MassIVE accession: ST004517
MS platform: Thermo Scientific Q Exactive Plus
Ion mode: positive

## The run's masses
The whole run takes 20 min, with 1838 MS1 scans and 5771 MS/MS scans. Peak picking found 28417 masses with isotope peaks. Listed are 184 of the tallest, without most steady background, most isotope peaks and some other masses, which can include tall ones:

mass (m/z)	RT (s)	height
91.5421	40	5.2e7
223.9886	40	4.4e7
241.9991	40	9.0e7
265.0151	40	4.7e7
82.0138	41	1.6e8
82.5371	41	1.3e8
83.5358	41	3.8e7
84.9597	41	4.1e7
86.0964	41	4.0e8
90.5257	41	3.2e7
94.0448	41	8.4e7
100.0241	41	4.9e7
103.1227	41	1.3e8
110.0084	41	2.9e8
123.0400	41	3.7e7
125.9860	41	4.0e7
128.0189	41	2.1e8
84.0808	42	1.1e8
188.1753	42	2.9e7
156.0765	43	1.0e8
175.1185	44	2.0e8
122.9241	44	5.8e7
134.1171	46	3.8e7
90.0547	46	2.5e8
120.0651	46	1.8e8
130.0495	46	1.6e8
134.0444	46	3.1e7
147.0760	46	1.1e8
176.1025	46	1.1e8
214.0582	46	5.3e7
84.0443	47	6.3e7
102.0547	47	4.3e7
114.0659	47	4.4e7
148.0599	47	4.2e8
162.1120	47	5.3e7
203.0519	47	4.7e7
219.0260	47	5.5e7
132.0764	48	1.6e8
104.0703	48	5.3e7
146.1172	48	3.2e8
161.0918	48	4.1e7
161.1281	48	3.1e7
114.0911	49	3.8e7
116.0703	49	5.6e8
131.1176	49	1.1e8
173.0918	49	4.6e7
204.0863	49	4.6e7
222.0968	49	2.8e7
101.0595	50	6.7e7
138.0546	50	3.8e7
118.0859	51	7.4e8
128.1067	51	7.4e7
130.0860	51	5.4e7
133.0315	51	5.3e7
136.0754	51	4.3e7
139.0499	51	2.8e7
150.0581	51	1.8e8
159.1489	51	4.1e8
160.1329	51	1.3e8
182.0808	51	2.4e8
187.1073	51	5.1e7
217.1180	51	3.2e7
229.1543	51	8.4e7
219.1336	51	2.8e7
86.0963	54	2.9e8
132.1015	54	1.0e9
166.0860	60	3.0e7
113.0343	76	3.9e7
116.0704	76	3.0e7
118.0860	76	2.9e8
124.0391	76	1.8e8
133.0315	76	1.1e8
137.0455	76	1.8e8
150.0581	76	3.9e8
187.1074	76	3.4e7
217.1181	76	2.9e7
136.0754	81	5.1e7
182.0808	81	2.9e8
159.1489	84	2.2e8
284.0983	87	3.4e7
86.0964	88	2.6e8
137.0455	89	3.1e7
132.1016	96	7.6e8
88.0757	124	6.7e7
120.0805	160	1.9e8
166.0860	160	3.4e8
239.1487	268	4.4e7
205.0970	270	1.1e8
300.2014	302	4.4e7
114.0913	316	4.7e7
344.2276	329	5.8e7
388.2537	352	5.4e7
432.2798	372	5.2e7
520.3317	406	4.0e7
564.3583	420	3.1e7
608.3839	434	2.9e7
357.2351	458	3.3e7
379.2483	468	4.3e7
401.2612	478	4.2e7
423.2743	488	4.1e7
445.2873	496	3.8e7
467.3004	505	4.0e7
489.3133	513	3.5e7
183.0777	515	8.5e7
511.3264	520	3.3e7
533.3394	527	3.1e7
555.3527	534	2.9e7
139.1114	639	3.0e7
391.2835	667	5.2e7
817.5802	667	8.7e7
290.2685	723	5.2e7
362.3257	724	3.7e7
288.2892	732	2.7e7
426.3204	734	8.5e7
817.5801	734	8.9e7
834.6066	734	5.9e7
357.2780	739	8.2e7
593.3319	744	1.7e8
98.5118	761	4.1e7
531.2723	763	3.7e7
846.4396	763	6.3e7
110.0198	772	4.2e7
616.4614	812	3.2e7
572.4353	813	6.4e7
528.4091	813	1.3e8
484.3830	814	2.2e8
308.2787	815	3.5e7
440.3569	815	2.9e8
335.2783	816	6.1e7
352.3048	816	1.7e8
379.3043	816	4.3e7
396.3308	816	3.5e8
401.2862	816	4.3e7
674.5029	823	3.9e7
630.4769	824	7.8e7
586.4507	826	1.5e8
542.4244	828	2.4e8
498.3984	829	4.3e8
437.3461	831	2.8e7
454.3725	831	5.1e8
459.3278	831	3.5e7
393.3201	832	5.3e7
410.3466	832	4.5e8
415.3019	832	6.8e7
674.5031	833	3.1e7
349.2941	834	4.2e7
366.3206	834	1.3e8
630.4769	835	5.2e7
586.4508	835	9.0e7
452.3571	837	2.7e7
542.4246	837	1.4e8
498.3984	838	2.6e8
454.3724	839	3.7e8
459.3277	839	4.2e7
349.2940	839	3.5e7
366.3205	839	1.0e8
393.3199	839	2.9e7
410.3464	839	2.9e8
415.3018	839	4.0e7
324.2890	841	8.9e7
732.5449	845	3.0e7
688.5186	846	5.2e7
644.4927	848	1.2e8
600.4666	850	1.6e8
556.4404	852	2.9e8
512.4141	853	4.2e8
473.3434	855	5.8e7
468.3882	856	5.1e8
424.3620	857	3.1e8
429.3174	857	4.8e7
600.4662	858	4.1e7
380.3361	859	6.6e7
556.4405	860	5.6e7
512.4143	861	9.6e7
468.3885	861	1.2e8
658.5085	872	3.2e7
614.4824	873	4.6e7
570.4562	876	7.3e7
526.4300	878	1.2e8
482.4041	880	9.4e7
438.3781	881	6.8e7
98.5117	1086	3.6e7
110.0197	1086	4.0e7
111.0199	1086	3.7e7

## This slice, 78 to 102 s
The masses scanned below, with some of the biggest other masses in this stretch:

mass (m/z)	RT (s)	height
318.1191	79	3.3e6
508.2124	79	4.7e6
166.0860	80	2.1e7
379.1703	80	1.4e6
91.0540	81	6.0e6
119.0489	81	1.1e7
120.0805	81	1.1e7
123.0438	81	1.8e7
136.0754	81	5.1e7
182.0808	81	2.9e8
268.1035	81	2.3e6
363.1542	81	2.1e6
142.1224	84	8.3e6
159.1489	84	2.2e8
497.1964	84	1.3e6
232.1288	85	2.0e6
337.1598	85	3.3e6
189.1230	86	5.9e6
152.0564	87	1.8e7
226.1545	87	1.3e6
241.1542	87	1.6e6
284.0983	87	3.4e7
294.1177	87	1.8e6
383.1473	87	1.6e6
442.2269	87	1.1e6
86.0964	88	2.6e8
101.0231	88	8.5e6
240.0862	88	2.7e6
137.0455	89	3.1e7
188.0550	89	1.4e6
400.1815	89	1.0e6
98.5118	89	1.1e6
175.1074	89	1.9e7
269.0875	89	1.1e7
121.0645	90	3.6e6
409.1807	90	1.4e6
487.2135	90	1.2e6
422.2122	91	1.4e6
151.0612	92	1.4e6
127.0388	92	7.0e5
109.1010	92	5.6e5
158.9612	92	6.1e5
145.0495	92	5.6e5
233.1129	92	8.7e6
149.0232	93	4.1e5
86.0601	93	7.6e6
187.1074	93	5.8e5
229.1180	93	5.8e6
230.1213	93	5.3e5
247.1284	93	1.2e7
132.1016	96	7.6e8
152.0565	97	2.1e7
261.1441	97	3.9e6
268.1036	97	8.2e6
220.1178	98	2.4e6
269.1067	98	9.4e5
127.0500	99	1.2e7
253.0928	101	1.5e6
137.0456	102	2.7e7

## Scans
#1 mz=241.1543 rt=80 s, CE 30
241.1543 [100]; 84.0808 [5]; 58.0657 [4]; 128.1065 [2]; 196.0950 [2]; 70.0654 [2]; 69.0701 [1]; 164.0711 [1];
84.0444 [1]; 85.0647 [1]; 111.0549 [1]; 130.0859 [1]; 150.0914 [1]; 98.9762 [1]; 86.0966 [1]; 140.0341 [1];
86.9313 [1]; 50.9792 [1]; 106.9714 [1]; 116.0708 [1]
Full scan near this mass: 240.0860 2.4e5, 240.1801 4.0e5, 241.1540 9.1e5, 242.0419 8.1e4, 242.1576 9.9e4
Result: Ion formula probably C12H21N2O3+.
Chance of each structure:
  N,N-dimethyl-prolyl-proline, C[N+]1(C)CCCC1C(=O)N1CCCC1C(=O)O as [M]+, p=21%
  CN1CCCC(C(=O)N2CCCC2C(=O)O)C1 as [M+H]+, p=6%
  something else, p=73%
Peak formulas, by exact mass:
  241.1543 = C12H21N2O3+ precursor
  164.0711 = C9H10NO2+
  150.0914 = C9H12NO+ (loss of C3H9NO2)
  140.0341 = C6H6NO3+ (loss of C6H15N)
  130.0859 = C6H12NO2+ (loss of C6H9NO)
  128.1065 = C7H14NO+ (loss of C5H7NO2)
  116.0708 = C5H10NO2+ (loss of C7H11NO)
  111.0549 = C5H7N2O+ (loss of C7H14O2)
  86.0966 = C5H12N+ (loss of C7H9NO3)
  85.0647 = C5H9O+ (loss of C7H12N2O2)
  84.0808 = C5H10N+ (loss of C7H11NO3)
  84.0444 = C4H6NO+ (loss of C8H15NO2)
  70.0654 = C4H8N+ (loss of C8H13NO3)
  69.0701 = C5H9+ (loss of C7H12N2O3)
  58.0657 = C3H8N+ (loss of C9H13NO3)

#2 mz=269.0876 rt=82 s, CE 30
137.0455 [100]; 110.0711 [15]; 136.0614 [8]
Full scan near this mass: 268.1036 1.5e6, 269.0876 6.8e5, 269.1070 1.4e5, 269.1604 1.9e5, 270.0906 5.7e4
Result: Likely Inosine, O=c1nc[nH]c2c1ncn2C1OC(CO)C(O)C1O (C10H12N4O5, [M+H]+). Class: Purine nucleosides.
Chance of each structure for C10H12N4O5 [M+H]+:
  Inosine, O=c1nc[nH]c2c1ncn2C1OC(CO)C(O)C1O, p=89%
  something else, p=11%
Peak formulas, by exact mass:
  137.0455 = C5H5N4O+ (*n1cnc2c(=O)nc[nH]c21)
  110.0711 = C5H8N3+ (loss of C5H5NO5)

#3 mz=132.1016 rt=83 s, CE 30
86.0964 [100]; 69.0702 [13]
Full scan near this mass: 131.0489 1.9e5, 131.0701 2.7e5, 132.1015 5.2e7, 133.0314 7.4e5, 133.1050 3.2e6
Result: Ion formula C6H14NO2+; adduct and structure open. Class: Carboxylic acids and derivatives.
Chance of each structure for C6H13NO2 [M+H]+:
  Isoleucine, CCC(C)C(N)C(=O)O, p=14%
  Leucine, CC(C)CC(N)C(=O)O, p=8%
  something else, p=78%
Peak formulas, by exact mass:
  86.0964 = C5H12N+ (loss of CH2O2)
  69.0702 = C5H9+ (loss of CH5NO2)

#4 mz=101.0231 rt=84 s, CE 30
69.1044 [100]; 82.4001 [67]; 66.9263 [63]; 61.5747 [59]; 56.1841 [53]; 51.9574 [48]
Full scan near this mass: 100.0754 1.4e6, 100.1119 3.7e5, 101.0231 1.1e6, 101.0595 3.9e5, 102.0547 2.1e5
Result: Ion formula probably C4H5O3+. Possibly formed in the source. Much of the strong signal is not assigned to this ion.

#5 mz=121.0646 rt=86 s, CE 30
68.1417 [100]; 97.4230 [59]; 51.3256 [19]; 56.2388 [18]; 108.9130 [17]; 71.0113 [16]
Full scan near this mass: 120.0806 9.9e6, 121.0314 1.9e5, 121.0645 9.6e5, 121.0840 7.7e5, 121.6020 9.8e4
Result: Ion formula probably C8H9O+. Possibly formed in the source. Much of the strong signal is not assigned to this ion. The spectrum may be mixed.

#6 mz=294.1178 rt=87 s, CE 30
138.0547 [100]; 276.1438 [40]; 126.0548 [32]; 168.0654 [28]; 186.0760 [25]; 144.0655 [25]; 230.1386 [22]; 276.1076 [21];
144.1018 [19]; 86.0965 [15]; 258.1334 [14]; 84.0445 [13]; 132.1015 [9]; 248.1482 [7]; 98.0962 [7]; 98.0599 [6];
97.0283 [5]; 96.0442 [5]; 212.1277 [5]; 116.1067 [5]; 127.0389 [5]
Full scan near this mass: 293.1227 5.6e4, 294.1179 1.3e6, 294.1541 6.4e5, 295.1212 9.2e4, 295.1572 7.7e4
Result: Tentatively N-Acetylmuramic Acid, CC(=O)NC1C(O)OC(CO)C(O)C1OC(C)C(=O)O (C11H19NO8, [M+H]+). Class: Organooxygen compounds.
Chance of each structure for C11H19NO8 [M+H]+:
  N-Acetylmuramic Acid, CC(=O)NC1C(O)OC(CO)C(O)C1OC(C)C(=O)O, p=68%
  something else, p=32%
Peak formulas, by exact mass:
  276.1076 = C11H18NO7+ (loss of H2O)
  186.0760 = C8H12NO4+ (loss of C3H8O4)
  168.0654 = C8H10NO3+
  144.1018 = C7H14NO2+ (loss of C4H6O6)
  144.0655 = C6H10NO3+ (loss of C5H10O5)
  138.0547 = C7H8NO2+
  132.1015 = C6H14NO2+ (loss of C5H6O6)
  127.0389 = C6H7O3+ (loss of C5H13NO5)
  126.0548 = C6H8NO2+ (loss of C5H12O6)
  116.1067 = C6H14NO+ (loss of C5H6O7)
  98.0962 = C6H12N+ (loss of C5H8O8)
  98.0599 = C5H8NO+ (loss of C6H12O7)
  97.0283 = C5H5O2+ (loss of C6H15NO6)
  96.0442 = C5H6NO+ (loss of C6H14O7)
  86.0965 = C5H12N+
  84.0445 = C4H6NO+

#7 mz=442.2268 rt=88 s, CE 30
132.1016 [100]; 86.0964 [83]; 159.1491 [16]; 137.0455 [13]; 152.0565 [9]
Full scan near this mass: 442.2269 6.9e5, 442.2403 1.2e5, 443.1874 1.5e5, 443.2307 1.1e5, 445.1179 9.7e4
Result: Small ions: 159.1491 C8H19N2O+, 137.0455 C5H5N4O+, 132.1016 C6H14NO2+, 86.0964 C5H12N+. Formula candidates: C23H32N5O2S+ 0.48.

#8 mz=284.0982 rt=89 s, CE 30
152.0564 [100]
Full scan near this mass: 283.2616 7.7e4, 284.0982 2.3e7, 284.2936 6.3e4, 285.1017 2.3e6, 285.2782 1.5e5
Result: C10H14N5O5+; most likely C10H13N5O5 as [M+H]+. No structure assigned.
Chance of each structure for C10H13N5O5 [M+H]+:
  Guanosine, Nc1nc2c(ncn2C2OC(CO)C(O)C2O)c(=O)[nH]1, p=34%
  Crotonoside, Nc1nc(O)nc2c1ncn2C1OC(CO)C(O)C1O, p=5%
  something else, p=61%
Peak formulas, by exact mass:
  152.0564 = C5H6N5O+ (loss of C5H8O4)

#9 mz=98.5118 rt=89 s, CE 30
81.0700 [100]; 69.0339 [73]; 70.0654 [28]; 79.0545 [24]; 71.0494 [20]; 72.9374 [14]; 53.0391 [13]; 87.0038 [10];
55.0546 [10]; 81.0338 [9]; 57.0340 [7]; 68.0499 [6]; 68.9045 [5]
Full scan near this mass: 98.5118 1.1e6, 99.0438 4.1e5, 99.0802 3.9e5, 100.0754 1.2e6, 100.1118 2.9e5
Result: No confident match or formula. The spectrum may be mixed.

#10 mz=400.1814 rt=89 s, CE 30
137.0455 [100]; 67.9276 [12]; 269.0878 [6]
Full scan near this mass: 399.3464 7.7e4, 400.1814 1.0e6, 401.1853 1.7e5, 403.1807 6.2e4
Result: Ion formula probably C15H30NO11+. Another ion of the same compound would help confirm this.

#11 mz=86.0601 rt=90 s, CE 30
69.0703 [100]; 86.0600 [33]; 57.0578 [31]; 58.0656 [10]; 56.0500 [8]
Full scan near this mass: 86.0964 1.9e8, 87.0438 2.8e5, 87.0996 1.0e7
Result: C4H8NO+; most likely C4H7NO as [M+H]+. No structure assigned. The spectrum may be mixed.

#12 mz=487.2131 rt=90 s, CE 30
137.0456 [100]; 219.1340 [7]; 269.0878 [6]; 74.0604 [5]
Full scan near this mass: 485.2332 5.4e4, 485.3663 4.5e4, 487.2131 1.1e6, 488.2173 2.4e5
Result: Small ions: 137.0456 C5H5N4O+, 74.0604 C3H8NO+. Formula candidates: C19H31N6O9+ 0.08.

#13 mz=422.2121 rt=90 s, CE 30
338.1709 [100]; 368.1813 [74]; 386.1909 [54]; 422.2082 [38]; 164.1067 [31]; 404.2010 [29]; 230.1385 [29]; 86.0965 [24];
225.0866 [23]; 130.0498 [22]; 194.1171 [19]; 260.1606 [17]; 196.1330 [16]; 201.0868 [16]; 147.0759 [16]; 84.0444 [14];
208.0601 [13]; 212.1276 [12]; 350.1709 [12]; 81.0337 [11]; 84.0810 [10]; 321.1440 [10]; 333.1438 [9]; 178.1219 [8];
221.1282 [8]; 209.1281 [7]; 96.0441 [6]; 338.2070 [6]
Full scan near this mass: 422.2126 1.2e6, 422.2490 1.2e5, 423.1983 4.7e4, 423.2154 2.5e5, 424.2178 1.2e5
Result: C17H32N3O9+; most likely C17H31N3O9 as [M+H]+. No structure assigned. Class: Carboxylic acids and derivatives. This scan alone may not settle the call.
Peak formulas, by exact mass:
  422.2082 = C17H32N3O9+ precursor
  404.2010 = C17H30N3O8+ (loss of H2O)
  386.1909 = C17H28N3O7+ (loss of 2 H2O)
  368.1813 = C17H26N3O6+ (loss of 3 H2O)
  350.1709 = C17H24N3O5+
  338.1709 = C16H24N3O5+
  333.1438 = C17H21N2O5+
  321.1440 = C16H21N2O5+
  260.1606 = C11H22N3O4+ (loss of C6H10O5)
  230.1385 = C11H20NO4+ (loss of C6H12N2O5)
  225.0866 = C10H13N2O4+
  221.1282 = C12H17N2O2+
  212.1276 = C11H18NO3+
  209.1281 = C11H17N2O2+
  208.0601 = C10H10NO4+
  201.0868 = C8H13N2O4+
  196.1330 = C11H18NO2+
  194.1171 = C11H16NO2+
  178.1219 = C11H16NO+
  164.1067 = C10H14NO+
  147.0759 = C5H11N2O3+
  130.0498 = C5H8NO3+
  96.0441 = C5H6NO+
  86.0965 = C5H12N+
  84.0810 = C5H10N+
  84.0444 = C4H6NO+
  81.0337 = C5H5O+

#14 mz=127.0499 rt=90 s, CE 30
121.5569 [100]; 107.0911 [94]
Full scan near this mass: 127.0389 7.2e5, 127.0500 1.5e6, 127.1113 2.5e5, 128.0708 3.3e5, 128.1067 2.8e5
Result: Ion formula probably C5H7N2O2+. This scan alone may not settle the call. Much of the strong signal is not assigned to this ion.

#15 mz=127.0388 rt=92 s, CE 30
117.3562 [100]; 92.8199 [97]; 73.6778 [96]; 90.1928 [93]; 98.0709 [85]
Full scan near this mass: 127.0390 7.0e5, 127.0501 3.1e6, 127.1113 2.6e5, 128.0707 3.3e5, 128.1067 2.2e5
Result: Ion formula C6H7O3+; adduct and structure open. Another ion of the same compound would help confirm this. Much of the strong signal is not assigned to this ion. The spectrum may be mixed.

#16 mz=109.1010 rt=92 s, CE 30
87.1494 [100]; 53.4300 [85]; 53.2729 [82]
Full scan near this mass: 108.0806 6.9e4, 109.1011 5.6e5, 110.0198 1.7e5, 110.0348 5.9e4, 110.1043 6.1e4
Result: Ion formula probably C8H13+. Possibly formed in the source. Much of the strong signal is not assigned to this ion.

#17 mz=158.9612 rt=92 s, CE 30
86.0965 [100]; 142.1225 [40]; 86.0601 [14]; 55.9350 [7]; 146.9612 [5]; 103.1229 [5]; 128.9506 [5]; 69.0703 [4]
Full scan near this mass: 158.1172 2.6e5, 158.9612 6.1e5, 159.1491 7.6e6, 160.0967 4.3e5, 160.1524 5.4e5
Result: Reads as iron adduct ion (FeC3H5NO3+). This scan alone may not settle the call. The spectrum may be mixed.

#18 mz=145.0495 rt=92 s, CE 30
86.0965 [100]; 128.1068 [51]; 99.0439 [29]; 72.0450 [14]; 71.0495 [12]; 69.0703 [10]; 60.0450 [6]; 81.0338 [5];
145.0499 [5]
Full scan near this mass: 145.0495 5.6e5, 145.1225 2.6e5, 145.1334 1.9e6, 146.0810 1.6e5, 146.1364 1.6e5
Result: Small ions: 99.0439 C5H7O2+, 72.0450 C3H6NO+, 71.0495 C4H7O+, 69.0703 C5H9+. The spectrum may be mixed.

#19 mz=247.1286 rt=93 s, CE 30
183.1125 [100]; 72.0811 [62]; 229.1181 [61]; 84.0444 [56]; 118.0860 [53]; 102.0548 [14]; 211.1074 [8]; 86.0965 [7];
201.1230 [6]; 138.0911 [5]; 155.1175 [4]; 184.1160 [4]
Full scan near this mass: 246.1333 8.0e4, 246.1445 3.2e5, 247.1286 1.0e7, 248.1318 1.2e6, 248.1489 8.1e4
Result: Tentatively H-glu-val-oh, CC(C)C(NC(=O)C(N)CCC(=O)O)C(=O)O or a related isomer (C10H18N2O5, [M+H]+). Class: Carboxylic acids and derivatives.
Peak formulas, by exact mass:
  229.1181 = C10H17N2O4+ (loss of H2O)
  211.1074 = C10H15N2O3+ (loss of 2 H2O)
  201.1230 = C9H17N2O3+ (loss of CH2O2)
  183.1125 = C9H15N2O2+ (loss of CH2O2 + H2O)
  155.1175 = C8H15N2O+ (loss of C2H4O4)
  138.0911 = C8H12NO+ (loss of C2H7NO4)
  118.0860 = C5H12NO2+ (loss of C5H7NO3)
  102.0548 = C4H8NO2+ (loss of C6H11NO3)
  86.0965 = C5H12N+ (loss of C5H7NO5)
  84.0444 = C4H6NO+ (loss of C6H13NO4)
  72.0811 = C4H10N+ (loss of C6H9NO5)

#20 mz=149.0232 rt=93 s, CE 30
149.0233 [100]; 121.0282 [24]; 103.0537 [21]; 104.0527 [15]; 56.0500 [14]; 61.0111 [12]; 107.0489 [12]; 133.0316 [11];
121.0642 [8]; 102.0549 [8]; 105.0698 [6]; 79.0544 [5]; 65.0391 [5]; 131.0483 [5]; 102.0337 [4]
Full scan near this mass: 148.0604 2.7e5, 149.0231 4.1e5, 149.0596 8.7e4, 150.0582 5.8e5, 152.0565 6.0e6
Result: Ion formula C8H5O3+; adduct and structure open. This scan alone may not settle the call.

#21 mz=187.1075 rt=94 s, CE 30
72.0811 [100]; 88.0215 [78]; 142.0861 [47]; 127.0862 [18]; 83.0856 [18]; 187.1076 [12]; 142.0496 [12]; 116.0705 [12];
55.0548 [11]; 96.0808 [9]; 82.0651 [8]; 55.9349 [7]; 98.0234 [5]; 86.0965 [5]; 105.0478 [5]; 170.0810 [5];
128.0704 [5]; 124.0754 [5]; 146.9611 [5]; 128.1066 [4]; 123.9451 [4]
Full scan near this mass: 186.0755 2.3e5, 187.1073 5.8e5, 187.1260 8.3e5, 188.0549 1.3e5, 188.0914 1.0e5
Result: Ion formula probably C8H15N2O3+. Class: Carboxylic acids and derivatives. The spectrum may be mixed.
Peak formulas, by exact mass:
  187.1076 = C8H15N2O3+ precursor
  170.0810 = C8H12NO3+ (loss of NH3)
  142.0861 = C7H12NO2+ (loss of CH3NO)
  142.0496 = C6H8NO3+ (loss of C2H7N)
  128.1066 = C7H14NO+ (loss of CHNO2)
  128.0704 = C6H10NO2+ (loss of C2H5NO)
  127.0862 = C6H11N2O+ (loss of C2H4O2)
  124.0754 = C7H10NO+ (loss of CH5NO2)
  116.0705 = C5H10NO2+ (loss of C3H5NO)
  98.0234 = C4H4NO2+ (loss of C4H11NO)
  96.0808 = C6H10N+ (loss of C2H5NO3)
  86.0965 = C5H12N+ (loss of C3H3NO3)
  83.0856 = C6H11+ (loss of C2H4N2O3)
  82.0651 = C5H8N+ (loss of C3H7NO3)
  72.0811 = C4H10N+ (loss of C4H5NO3)
  55.0548 = C4H7+ (loss of C4H8N2O3)

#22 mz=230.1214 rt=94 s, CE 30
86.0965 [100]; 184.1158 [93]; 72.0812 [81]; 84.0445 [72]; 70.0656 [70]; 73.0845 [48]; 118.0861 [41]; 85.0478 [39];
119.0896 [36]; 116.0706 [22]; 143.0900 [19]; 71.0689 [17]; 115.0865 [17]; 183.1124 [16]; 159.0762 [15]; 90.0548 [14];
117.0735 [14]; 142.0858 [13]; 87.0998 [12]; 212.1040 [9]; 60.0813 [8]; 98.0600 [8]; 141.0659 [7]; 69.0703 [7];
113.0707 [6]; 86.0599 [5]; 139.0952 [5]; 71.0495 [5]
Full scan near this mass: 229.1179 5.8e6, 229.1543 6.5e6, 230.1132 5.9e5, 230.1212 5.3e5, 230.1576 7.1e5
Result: Ion formula C10H17N2O4+; adduct and structure open. Class: Carboxylic acids and derivatives. The selected precursor is its M+1 isotope peak. The spectrum may be mixed.

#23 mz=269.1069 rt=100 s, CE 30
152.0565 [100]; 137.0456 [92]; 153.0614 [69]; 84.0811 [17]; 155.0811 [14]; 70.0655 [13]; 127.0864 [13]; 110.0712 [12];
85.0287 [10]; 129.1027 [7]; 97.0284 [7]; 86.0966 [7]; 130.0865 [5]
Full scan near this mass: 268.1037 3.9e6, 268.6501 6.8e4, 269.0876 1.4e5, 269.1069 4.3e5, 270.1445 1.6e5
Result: Tentatively 2'-Deoxyguanosine, N=c1nc(O)c2ncn(C3CC(O)C(CO)O3)c2[nH]1 (C10H13N5O4, [M+H]+). Class: Purine nucleosides. The selected precursor is its M+1 isotope peak.

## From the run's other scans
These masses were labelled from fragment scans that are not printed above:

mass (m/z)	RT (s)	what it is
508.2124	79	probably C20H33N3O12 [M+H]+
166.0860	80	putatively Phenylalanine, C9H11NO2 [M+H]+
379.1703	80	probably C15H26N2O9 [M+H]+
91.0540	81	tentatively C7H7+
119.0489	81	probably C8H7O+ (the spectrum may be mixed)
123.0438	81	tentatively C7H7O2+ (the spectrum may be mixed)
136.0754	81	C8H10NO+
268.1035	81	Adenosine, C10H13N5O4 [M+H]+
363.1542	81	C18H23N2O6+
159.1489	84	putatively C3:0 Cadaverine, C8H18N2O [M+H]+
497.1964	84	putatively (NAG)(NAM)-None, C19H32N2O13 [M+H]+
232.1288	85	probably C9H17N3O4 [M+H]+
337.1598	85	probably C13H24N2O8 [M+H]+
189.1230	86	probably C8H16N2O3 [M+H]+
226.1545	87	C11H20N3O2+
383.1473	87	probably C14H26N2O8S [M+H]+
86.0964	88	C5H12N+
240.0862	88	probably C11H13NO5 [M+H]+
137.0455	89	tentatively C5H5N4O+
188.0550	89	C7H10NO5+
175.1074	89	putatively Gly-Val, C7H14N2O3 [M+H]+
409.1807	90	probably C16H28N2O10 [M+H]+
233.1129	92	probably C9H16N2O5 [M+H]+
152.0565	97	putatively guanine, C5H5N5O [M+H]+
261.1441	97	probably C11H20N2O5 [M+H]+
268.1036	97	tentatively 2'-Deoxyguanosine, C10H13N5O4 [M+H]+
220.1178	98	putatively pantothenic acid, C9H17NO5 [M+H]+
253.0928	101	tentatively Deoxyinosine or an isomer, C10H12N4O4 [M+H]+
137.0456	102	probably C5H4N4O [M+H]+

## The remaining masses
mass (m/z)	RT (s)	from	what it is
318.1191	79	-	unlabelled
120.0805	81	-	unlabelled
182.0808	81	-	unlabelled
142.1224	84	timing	probably [M+H-NH3]+ of the molecule that gives 159.1489 (putatively C3:0 Cadaverine)
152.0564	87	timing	probably an in-source fragment of the molecule that gives 284.0983 (C10H13N5O5)
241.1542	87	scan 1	tentatively C12H21N2O3+
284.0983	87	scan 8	probably C10H13N5O5 [M+H]+
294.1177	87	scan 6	tentatively N-Acetylmuramic Acid, C11H19NO8 [M+H]+
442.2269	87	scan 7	unlabelled
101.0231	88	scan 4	tentatively C4H5O3+ (the spectrum may be mixed)
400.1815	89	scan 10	tentatively C15H30NO11+
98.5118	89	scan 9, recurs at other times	unlabelled (perhaps background, or a peak's tail)
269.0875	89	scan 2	likely Inosine, C10H12N4O5 [M+H]+
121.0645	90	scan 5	tentatively C8H9O+ (the spectrum may be mixed)
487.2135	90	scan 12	unlabelled
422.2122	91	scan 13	probably C17H31N3O9 [M+H]+
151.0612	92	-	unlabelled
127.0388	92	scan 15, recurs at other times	probably C6H7O3+ (the spectrum may be mixed) (perhaps background, or a peak's tail)
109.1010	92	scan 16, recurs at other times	tentatively C8H13+ (the spectrum may be mixed) (perhaps background, or a peak's tail)
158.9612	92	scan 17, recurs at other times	probably an iron adduct ion (perhaps background, or a peak's tail)
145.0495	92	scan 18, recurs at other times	unlabelled (perhaps background, or a peak's tail)
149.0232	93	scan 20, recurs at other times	probably C8H5O3+ (perhaps background, or a peak's tail)
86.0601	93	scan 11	probably C4H7NO [M+H]+ (the spectrum may be mixed)
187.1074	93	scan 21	tentatively C8H15N2O3+ (the spectrum may be mixed)
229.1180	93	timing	probably [M+H-H2O]+ of the molecule that gives 247.1284 (tentatively H-glu-val-oh or an isomer)
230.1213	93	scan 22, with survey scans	probably an isotope peak of 229.1180
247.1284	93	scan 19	tentatively H-glu-val-oh or an isomer, C10H18N2O5 [M+H]+
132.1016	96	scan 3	C6H14NO2+
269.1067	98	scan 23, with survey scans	probably an isotope peak of 268.1036
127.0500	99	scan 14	tentatively C5H7N2O2+ (the spectrum may be mixed)

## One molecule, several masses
- At 84 s, 2 masses probably come from one molecule, putatively C3:0 Cadaverine (C8H18N2O): 159.1489 [M+H]+ and 142.1224 [M+H-NH3]+.
- At 87 s, 2 masses probably come from one molecule, C10H13N5O5: 284.0983 [M+H]+ and 152.0564 fragment.
- At 93 s, 2 masses probably come from one molecule, tentatively H-glu-val-oh or an isomer (C10H18N2O5): 247.1284 [M+H]+ and 229.1180 [M+H-H2O]+.